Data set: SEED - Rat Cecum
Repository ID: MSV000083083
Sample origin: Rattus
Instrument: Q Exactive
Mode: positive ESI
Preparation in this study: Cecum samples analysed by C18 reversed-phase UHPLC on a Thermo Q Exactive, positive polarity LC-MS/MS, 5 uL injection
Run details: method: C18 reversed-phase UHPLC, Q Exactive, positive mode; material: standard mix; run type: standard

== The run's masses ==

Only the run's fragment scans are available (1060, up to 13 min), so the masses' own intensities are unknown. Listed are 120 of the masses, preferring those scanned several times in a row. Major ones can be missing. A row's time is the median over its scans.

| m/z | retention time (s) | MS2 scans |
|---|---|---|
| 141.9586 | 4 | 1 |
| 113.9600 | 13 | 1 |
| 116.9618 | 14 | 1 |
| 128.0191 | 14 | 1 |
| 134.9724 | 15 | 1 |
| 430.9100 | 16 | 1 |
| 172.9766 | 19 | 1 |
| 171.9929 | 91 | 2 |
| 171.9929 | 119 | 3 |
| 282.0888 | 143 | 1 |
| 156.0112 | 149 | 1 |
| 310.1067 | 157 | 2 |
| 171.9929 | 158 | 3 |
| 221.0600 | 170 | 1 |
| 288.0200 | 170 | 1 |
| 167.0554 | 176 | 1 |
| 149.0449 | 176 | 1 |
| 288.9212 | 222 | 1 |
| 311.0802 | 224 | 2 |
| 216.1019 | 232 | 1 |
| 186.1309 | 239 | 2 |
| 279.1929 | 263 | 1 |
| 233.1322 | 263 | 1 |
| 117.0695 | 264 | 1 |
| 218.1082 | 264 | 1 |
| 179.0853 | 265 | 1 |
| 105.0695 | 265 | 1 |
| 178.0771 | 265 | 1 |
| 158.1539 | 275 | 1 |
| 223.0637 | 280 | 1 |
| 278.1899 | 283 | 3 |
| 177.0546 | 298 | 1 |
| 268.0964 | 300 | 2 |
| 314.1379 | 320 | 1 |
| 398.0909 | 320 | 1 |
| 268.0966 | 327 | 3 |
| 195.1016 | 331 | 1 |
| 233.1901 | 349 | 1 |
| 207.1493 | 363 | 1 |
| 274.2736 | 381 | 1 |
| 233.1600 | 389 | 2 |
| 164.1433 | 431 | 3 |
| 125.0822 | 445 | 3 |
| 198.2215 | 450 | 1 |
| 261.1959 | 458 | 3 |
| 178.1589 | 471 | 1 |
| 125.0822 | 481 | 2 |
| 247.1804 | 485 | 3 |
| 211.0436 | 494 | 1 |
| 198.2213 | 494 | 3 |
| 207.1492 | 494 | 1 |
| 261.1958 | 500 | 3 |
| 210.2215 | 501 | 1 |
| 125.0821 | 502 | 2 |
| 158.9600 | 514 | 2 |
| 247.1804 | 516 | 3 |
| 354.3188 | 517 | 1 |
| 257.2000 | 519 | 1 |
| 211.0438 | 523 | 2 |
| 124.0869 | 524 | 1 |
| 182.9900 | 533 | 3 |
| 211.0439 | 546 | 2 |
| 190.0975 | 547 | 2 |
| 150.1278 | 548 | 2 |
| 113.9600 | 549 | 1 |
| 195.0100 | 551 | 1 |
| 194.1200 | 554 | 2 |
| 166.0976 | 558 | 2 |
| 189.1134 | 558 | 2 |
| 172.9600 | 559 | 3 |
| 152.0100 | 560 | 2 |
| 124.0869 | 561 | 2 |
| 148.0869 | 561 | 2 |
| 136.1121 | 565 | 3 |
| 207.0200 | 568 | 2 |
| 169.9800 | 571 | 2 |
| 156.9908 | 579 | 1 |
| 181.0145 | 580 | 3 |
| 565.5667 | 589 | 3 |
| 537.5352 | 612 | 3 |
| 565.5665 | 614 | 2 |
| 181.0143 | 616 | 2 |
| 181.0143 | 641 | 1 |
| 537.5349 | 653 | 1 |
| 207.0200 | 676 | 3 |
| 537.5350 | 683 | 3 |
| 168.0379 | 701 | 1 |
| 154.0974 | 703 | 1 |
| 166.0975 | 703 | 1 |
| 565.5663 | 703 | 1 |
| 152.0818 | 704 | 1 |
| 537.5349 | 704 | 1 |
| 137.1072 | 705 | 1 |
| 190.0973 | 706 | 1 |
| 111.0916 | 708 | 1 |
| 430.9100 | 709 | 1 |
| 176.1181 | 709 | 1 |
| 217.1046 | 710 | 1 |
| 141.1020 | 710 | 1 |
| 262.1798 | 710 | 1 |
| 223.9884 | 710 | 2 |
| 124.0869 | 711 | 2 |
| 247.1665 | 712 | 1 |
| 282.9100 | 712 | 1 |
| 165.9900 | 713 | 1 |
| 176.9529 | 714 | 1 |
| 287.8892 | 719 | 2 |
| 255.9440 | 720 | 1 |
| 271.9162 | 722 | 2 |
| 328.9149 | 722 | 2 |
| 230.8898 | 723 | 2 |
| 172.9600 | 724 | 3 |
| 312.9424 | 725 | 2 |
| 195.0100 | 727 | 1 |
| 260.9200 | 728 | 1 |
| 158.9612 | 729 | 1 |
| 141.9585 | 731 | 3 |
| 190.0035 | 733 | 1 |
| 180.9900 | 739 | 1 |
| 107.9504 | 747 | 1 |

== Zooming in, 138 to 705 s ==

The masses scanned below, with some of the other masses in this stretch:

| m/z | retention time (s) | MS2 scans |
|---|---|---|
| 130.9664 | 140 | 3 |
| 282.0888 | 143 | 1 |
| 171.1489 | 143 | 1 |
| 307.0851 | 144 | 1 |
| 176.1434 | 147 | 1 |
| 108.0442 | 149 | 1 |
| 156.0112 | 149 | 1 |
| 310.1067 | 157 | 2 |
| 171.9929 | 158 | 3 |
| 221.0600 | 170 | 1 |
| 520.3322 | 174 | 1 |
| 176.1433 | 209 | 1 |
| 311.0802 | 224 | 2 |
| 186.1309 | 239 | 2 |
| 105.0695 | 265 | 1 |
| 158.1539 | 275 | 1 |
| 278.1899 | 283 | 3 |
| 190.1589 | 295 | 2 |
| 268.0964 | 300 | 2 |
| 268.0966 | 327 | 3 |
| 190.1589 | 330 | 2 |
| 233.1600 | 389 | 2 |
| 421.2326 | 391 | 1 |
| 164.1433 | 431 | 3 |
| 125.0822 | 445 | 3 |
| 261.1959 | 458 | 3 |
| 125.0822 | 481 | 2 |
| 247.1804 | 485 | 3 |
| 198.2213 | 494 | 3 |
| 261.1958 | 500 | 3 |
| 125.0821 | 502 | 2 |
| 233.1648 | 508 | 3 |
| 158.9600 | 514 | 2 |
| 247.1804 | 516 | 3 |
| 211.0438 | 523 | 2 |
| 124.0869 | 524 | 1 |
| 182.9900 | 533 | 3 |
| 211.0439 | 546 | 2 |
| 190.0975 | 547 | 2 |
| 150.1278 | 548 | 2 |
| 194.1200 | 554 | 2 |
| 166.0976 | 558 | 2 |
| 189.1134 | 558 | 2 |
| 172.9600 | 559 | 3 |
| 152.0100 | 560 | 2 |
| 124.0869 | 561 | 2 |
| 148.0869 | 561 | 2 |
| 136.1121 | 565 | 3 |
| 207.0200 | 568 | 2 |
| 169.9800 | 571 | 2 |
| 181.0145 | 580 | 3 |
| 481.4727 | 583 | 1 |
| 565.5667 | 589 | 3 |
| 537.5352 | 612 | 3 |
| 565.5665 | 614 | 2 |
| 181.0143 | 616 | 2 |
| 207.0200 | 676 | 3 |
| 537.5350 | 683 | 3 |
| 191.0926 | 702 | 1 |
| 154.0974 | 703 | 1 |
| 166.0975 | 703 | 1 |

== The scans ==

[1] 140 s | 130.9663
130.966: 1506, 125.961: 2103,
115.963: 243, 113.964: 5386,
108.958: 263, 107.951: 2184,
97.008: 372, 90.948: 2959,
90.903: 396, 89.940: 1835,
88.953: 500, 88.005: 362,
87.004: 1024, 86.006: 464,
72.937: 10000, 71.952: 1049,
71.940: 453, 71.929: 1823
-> Likely inorganic or metal-containing ion. Confidence 0.80.

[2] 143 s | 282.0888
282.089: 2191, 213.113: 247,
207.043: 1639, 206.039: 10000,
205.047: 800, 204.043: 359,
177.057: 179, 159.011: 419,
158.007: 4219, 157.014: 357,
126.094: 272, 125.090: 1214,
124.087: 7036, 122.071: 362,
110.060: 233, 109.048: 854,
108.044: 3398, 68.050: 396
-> No formula scored well. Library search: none.

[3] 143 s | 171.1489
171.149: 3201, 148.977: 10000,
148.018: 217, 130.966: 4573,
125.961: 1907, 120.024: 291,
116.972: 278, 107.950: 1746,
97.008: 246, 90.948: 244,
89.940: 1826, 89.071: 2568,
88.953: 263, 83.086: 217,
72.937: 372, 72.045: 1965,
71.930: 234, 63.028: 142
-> Tentative composition C9H19N2O+. Some main peaks are unassigned, so the spectrum may be mixed.

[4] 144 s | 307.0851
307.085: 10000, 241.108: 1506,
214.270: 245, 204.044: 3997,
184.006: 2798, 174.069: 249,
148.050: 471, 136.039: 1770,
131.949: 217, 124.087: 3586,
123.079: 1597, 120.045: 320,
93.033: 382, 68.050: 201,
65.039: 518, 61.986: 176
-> Likely Cc1cc(C)nc(NS(=O)(=O)c2ccc(NC=O)cc2)n1 (C13H14N4O3S, [M+H]+). Confidence 0.72.
Chance of each structure for C13H14N4O3S [M+H]+: Cc1cc(C)nc(NS(=O)(=O)c2ccc(NC=O)cc2)n1 (0.72); none of these (0.28)
Peak assignments: 65.039 C5H5+; 68.050 C4H6N+; 93.033 C6H5O+; 120.045 C7H6NO+ (piece *c1ccc(NC=O)cc1); 123.079 C6H9N3+•; 124.087 C6H10N3+ (piece *Nc1nc(C)cc(C)n1); 136.039 C7H6NO2+; 148.050 C7H6N3O+; 184.006 C7H6NO3S+ (piece *S(=O)(=O)c1ccc(NC=O)cc1); 204.044 C6H10N3O3S+; 241.108 C13H13N4O+ (loss of H2O2S); 307.085 C13H15N4O3S+ precursor

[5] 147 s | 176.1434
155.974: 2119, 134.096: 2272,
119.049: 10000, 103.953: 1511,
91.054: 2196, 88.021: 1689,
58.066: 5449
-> Ion formula C12H18N+; adduct and structure open. This scan alone may not settle the call. Some main peaks are unassigned, so the spectrum may be mixed.

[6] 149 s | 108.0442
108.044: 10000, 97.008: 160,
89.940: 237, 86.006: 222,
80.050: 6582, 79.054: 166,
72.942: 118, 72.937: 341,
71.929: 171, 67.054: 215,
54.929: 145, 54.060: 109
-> Likely formula C6H5NO ([M+H]+, ion C6H6NO+). This scan alone may not settle the call. Confidence 0.81.
Chance of each structure: Pyridine-3-carbaldehyde, O=Cc1cccnc1 as [M+H]+ (0.32); 5-(hydroxymethyl)-1H-pyrrole-2-carbaldehyde, O=Cc1ccc(CO)[nH]1 as [M+H-H2O]+ (0.03); 3-(hydroxymethyl)-1H-pyrrole-2-carbaldehyde, O=Cc1[nH]ccc1CO as [M+H-H2O]+ (0.03); none of these (0.62)
Peak assignments: 80.050 C5H6N+ (loss of CO); 108.044 C6H6NO+ precursor

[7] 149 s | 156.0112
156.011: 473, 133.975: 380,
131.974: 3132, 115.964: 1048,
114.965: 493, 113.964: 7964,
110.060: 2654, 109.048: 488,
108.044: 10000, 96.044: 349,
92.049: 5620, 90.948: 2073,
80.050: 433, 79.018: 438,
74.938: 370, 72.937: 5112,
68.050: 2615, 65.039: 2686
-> Likely formula C6H5NO2S ([M+H]+, ion C6H6NO2S+). Confidence 0.85.
Peak assignments: 65.039 C5H5+ (loss of CHNO2S); 68.050 C4H6N+ (loss of C2O2S); 79.018 C5H3O+ (loss of CH3NOS); 80.050 C5H6N+ (loss of CO2S); 92.049 C6H6N+ (loss of O2S); 108.044 C6H6NO+ (loss of OS); 113.964 C3NO2S+ (loss of C3H6); 156.011 C6H6NO2S+ precursor

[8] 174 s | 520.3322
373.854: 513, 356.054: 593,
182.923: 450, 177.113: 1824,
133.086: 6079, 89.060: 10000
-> Best structure, with high confidence: undecaethylene glycol, OCCOCCOCCOCCOCCOCCOCCOCCOCCOCCOCCO (C22H46O12, [M+NH4]+). Confidence 0.95.
Chance of each structure for C22H46O12 [M+NH4]+: undecaethylene glycol, OCCOCCOCCOCCOCCOCCOCCOCCOCCOCCOCCO (0.95); none of these (0.05)
Peak assignments: 89.060 C4H9O2+ (piece *CCOCCO); 133.086 C6H13O3+ (piece *CCOCCOCCO); 177.113 C8H17O4+ (piece *CCOCCOCCOCCO)

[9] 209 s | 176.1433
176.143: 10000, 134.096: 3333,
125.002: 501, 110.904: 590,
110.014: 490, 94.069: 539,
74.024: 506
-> Ion formula C12H18N+; adduct and structure open. Confidence 0.95.
Peak assignments: 134.096 C9H12N+ (loss of C3H6); 176.143 C12H18N+ precursor

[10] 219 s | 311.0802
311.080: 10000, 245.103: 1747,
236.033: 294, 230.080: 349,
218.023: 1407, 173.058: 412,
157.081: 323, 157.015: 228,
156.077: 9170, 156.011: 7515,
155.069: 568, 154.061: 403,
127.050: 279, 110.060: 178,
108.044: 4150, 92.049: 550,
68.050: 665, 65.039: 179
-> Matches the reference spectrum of Sulfadimethoxine. Formula C12H14N4O4S, ion [M+H]+, structure COc1cc(NS(=O)(=O)c2ccc(N)cc2)nc(OC)n1. Could also be Sulfadoxine (COc1ncnc(NS(=O)(=O)c2ccc(N)cc2)c1OC).
Peak assignments: 65.039 C5H5+; 92.049 C6H6N+; 108.044 C6H6NO+; 110.060 C6H8NO+; 127.050 C5H7N2O2+; 154.061 C6H8N3O2+; 156.011 C6H6NO2S+; 156.077 C6H10N3O2+; 218.023 C6H8N3O4S+ (loss of C6H7N); 245.103 C12H13N4O2+ (loss of H2O2S); 311.080 C12H15N4O4S+ precursor

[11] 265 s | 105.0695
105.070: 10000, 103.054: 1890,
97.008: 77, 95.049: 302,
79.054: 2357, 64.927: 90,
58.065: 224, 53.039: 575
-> Ion formula C8H9+; adduct and structure open. Confidence 1.00.
Peak assignments: 53.039 C4H5+ (loss of C4H4); 79.054 C6H7+ (loss of C2H2); 105.070 C8H9+ precursor

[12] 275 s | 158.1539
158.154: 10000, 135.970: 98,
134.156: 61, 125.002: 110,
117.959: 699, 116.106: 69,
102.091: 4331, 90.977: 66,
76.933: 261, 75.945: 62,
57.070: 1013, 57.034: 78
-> Likely formula C9H19NO ([M+H]+, ion C9H20NO+). Confidence 0.96.
Peak assignments: 57.070 C4H9+; 102.091 C5H12NO+ (loss of C4H8); 158.154 C9H20NO+ precursor

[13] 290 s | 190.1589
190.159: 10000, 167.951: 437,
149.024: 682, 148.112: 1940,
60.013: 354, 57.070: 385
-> Ion formula C13H20N+; adduct and structure open. Confidence 0.95.
Peak assignments: 57.070 C4H9+; 148.112 C10H14N+ (loss of C3H6); 190.159 C13H20N+ precursor

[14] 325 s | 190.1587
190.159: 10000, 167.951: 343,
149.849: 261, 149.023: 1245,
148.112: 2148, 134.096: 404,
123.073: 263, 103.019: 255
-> Ion formula C13H20N+; adduct and structure open. Confidence 0.99.
Peak assignments: 134.096 C9H12N+ (loss of C4H8); 148.112 C10H14N+ (loss of C3H6); 190.159 C13H20N+ precursor

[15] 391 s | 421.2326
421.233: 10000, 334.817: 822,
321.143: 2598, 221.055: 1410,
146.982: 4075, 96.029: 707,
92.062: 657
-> Likely formula C18H39O7P ([M+Na]+, ion C18H39NaO7P+). Confidence 0.97.
Chance of each structure for C18H39O7P [M+Na]+: Tri(butoxyethyl)phosphate, CCCCOCCOP(=O)(OCCOCCCC)OCCOCCCC (0.17); none of these (0.83)
Peak assignments: 92.062 C7H8+•; 146.982 C2H5NaO4P+; 221.055 C6H15NaO5P+; 321.143 C12H27NaO6P+; 421.233 C18H39NaO7P+ precursor

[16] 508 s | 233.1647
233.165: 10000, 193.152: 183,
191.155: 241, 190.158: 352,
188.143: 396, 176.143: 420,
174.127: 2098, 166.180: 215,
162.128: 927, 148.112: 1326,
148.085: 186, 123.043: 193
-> Likely formula C14H20N2O ([M+H]+, ion C14H21N2O+). Confidence 0.79.
Peak assignments: 148.112 C10H14N+ (loss of C4H7NO); 162.128 C11H16N+ (loss of C3H5NO); 174.127 C12H16N+ (loss of C2H5NO); 176.143 C12H18N+ (loss of C2H3NO); 188.143 C13H18N+ (loss of CH3NO); 190.158 C13H20N+ (loss of HNCO); 191.155 C12H19N2+ (loss of C2H2O); 233.165 C14H21N2O+ precursor

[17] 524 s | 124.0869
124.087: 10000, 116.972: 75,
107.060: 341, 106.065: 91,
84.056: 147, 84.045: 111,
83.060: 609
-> Ion formula C6H10N3+; adduct and structure open. Confidence 1.00.
Peak assignments: 83.060 C4H7N2+ (loss of C2H3N); 84.056 C3H6N3+ (loss of C3H4); 107.060 C6H7N2+ (loss of NH3); 124.087 C6H10N3+ precursor

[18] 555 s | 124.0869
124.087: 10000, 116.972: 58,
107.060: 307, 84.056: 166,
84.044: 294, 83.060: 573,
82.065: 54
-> Ion formula C6H10N3+; adduct and structure open. Confidence 1.00.
Peak assignments: 82.065 C5H8N+ (loss of CH2N2); 83.060 C4H7N2+ (loss of C2H3N); 84.056 C3H6N3+ (loss of C3H4); 107.060 C6H7N2+ (loss of NH3); 124.087 C6H10N3+ precursor

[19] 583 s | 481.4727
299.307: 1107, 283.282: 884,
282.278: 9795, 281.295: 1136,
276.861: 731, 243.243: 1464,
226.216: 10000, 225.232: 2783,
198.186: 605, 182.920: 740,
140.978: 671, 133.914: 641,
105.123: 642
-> Likely formula C30H60N2O2 ([M+H]+, ion C30H61N2O2+). Confidence 0.96.
Chance of each structure for C30H60N2O2 [M+H]+: CCCCCCCCCCCCCCCC(=O)NCCNC(=O)CCCCCCCCCCC (in silico) (0.18); none of these (0.82)
Peak assignments: 198.186 C12H24NO+; 225.232 C14H29N2+; 226.216 C14H28NO+; 243.243 C14H31N2O+; 281.295 C18H37N2+; 282.278 C18H36NO+; 299.307 C18H39N2O+

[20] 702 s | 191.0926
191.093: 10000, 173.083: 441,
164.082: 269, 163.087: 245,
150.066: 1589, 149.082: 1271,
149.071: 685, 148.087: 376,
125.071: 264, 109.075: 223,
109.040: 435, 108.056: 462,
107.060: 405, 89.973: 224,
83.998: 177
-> Ion formula C9H11N4O+; adduct and structure open. Confidence 1.00.
Peak assignments: 107.060 C6H7N2+ (loss of C3H4N2O); 108.056 C5H6N3+ (loss of C4H5NO); 109.040 C5H5N2O+ (loss of C4H6N2); 125.071 C6H9N2O+ (loss of C3H2N2); 148.087 C8H10N3+ (loss of HNCO); 149.071 C8H9N2O+ (loss of CH2N2); 149.082 C7H9N4+ (loss of C2H2O); 150.066 C7H8N3O+ (loss of C2H3N); 164.082 C8H10N3O+ (loss of HCN); 173.083 C9H9N4+ (loss of H2O); 191.093 C9H11N4O+ precursor

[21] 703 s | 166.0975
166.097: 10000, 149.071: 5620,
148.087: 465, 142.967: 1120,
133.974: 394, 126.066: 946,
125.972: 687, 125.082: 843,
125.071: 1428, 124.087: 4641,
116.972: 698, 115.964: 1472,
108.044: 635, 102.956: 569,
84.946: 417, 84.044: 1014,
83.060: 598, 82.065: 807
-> Ion formula C8H12N3O+; adduct and structure open. Confidence 0.93.
Peak assignments: 82.065 C5H8N+ (loss of C3H4N2O); 83.060 C4H7N2+ (loss of C4H5NO); 84.044 C4H6NO+ (loss of C4H6N2); 108.044 C6H6NO+ (loss of C2H6N2); 124.087 C6H10N3+ (loss of C2H2O); 125.071 C6H9N2O+ (loss of C2H3N); 126.066 C5H8N3O+ (loss of C3H4); 148.087 C8H10N3+ (loss of H2O); 149.071 C8H9N2O+ (loss of NH3); 166.097 C8H12N3O+ precursor

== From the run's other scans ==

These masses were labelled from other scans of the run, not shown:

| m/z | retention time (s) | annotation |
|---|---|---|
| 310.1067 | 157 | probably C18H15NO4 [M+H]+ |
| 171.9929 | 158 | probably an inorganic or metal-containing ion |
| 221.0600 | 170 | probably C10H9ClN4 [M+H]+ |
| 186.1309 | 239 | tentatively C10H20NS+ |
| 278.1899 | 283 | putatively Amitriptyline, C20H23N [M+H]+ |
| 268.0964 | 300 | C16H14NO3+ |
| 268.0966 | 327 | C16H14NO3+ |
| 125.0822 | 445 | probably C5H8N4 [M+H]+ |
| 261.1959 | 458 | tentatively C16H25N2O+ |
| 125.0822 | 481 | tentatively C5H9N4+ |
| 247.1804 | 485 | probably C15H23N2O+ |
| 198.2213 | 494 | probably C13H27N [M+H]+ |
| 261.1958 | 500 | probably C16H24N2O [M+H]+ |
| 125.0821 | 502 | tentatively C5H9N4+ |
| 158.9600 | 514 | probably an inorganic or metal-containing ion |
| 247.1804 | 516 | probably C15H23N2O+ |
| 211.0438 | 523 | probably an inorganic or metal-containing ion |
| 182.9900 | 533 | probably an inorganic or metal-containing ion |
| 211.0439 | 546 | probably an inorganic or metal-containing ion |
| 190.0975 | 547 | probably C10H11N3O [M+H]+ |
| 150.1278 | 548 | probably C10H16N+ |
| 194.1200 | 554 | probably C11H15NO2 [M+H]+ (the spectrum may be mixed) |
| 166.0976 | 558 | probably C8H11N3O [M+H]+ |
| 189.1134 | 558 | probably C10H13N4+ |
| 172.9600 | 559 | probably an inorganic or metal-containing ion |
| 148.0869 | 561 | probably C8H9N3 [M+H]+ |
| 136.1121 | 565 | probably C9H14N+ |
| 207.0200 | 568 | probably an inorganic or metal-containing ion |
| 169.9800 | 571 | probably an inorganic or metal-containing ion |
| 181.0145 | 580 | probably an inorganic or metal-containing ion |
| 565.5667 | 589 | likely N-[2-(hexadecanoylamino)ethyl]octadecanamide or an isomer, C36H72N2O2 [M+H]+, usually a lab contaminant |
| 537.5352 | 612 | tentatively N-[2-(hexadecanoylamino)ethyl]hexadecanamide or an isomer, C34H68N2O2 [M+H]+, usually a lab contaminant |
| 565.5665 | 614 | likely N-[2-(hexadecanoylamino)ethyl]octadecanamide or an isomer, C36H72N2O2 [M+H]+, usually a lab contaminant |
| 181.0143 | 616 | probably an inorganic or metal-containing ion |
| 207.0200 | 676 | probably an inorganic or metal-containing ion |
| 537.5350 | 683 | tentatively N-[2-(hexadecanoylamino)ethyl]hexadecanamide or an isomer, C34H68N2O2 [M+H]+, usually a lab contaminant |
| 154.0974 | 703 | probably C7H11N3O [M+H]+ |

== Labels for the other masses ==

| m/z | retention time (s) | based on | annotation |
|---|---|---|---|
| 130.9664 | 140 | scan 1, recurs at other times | probably an inorganic or metal-containing ion (perhaps background, or a peak's tail) |
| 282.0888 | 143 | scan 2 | unassigned |
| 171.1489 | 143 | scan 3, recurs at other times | tentatively C9H19N2O+ (the spectrum may be mixed) (perhaps background, or a peak's tail) |
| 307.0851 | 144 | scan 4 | likely Cc1cc(C)nc(NS(=O)(=O)c2ccc(NC=O)cc2)n1, C13H14N4O3S [M+H]+ |
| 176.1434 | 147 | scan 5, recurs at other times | probably C12H18N+ (the spectrum may be mixed) (perhaps background, or a peak's tail) |
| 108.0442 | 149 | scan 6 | probably C6H5NO [M+H]+ |
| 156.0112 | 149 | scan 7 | probably C6H5NO2S [M+H]+ |
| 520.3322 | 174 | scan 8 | undecaethylene glycol, C22H46O12 [M+NH4]+, usually a lab contaminant |
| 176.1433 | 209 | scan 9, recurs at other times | C12H18N+ (perhaps background, or a peak's tail) |
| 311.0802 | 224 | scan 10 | putatively Sulfadimethoxine or an isomer, C12H14N4O4S [M+H]+, often an added standard |
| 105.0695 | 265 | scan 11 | C8H9+ |
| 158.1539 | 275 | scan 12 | probably C9H19NO [M+H]+ |
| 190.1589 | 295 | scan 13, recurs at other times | C13H20N+ (perhaps background, or a peak's tail) |
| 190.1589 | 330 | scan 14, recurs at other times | C13H20N+ (perhaps background, or a peak's tail) |
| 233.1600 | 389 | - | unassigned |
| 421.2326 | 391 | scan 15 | probably C18H39O7P [M+Na]+ |
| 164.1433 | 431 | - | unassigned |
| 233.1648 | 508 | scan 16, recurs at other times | probably C14H20N2O [M+H]+ (perhaps background, or a peak's tail) |
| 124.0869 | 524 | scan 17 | C6H10N3+ |
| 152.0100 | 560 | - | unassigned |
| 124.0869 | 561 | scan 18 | C6H10N3+ |
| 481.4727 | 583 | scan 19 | probably C30H60N2O2 [M+H]+ |
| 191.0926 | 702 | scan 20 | C9H11N4O+ |
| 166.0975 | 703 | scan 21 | C8H12N3O+ |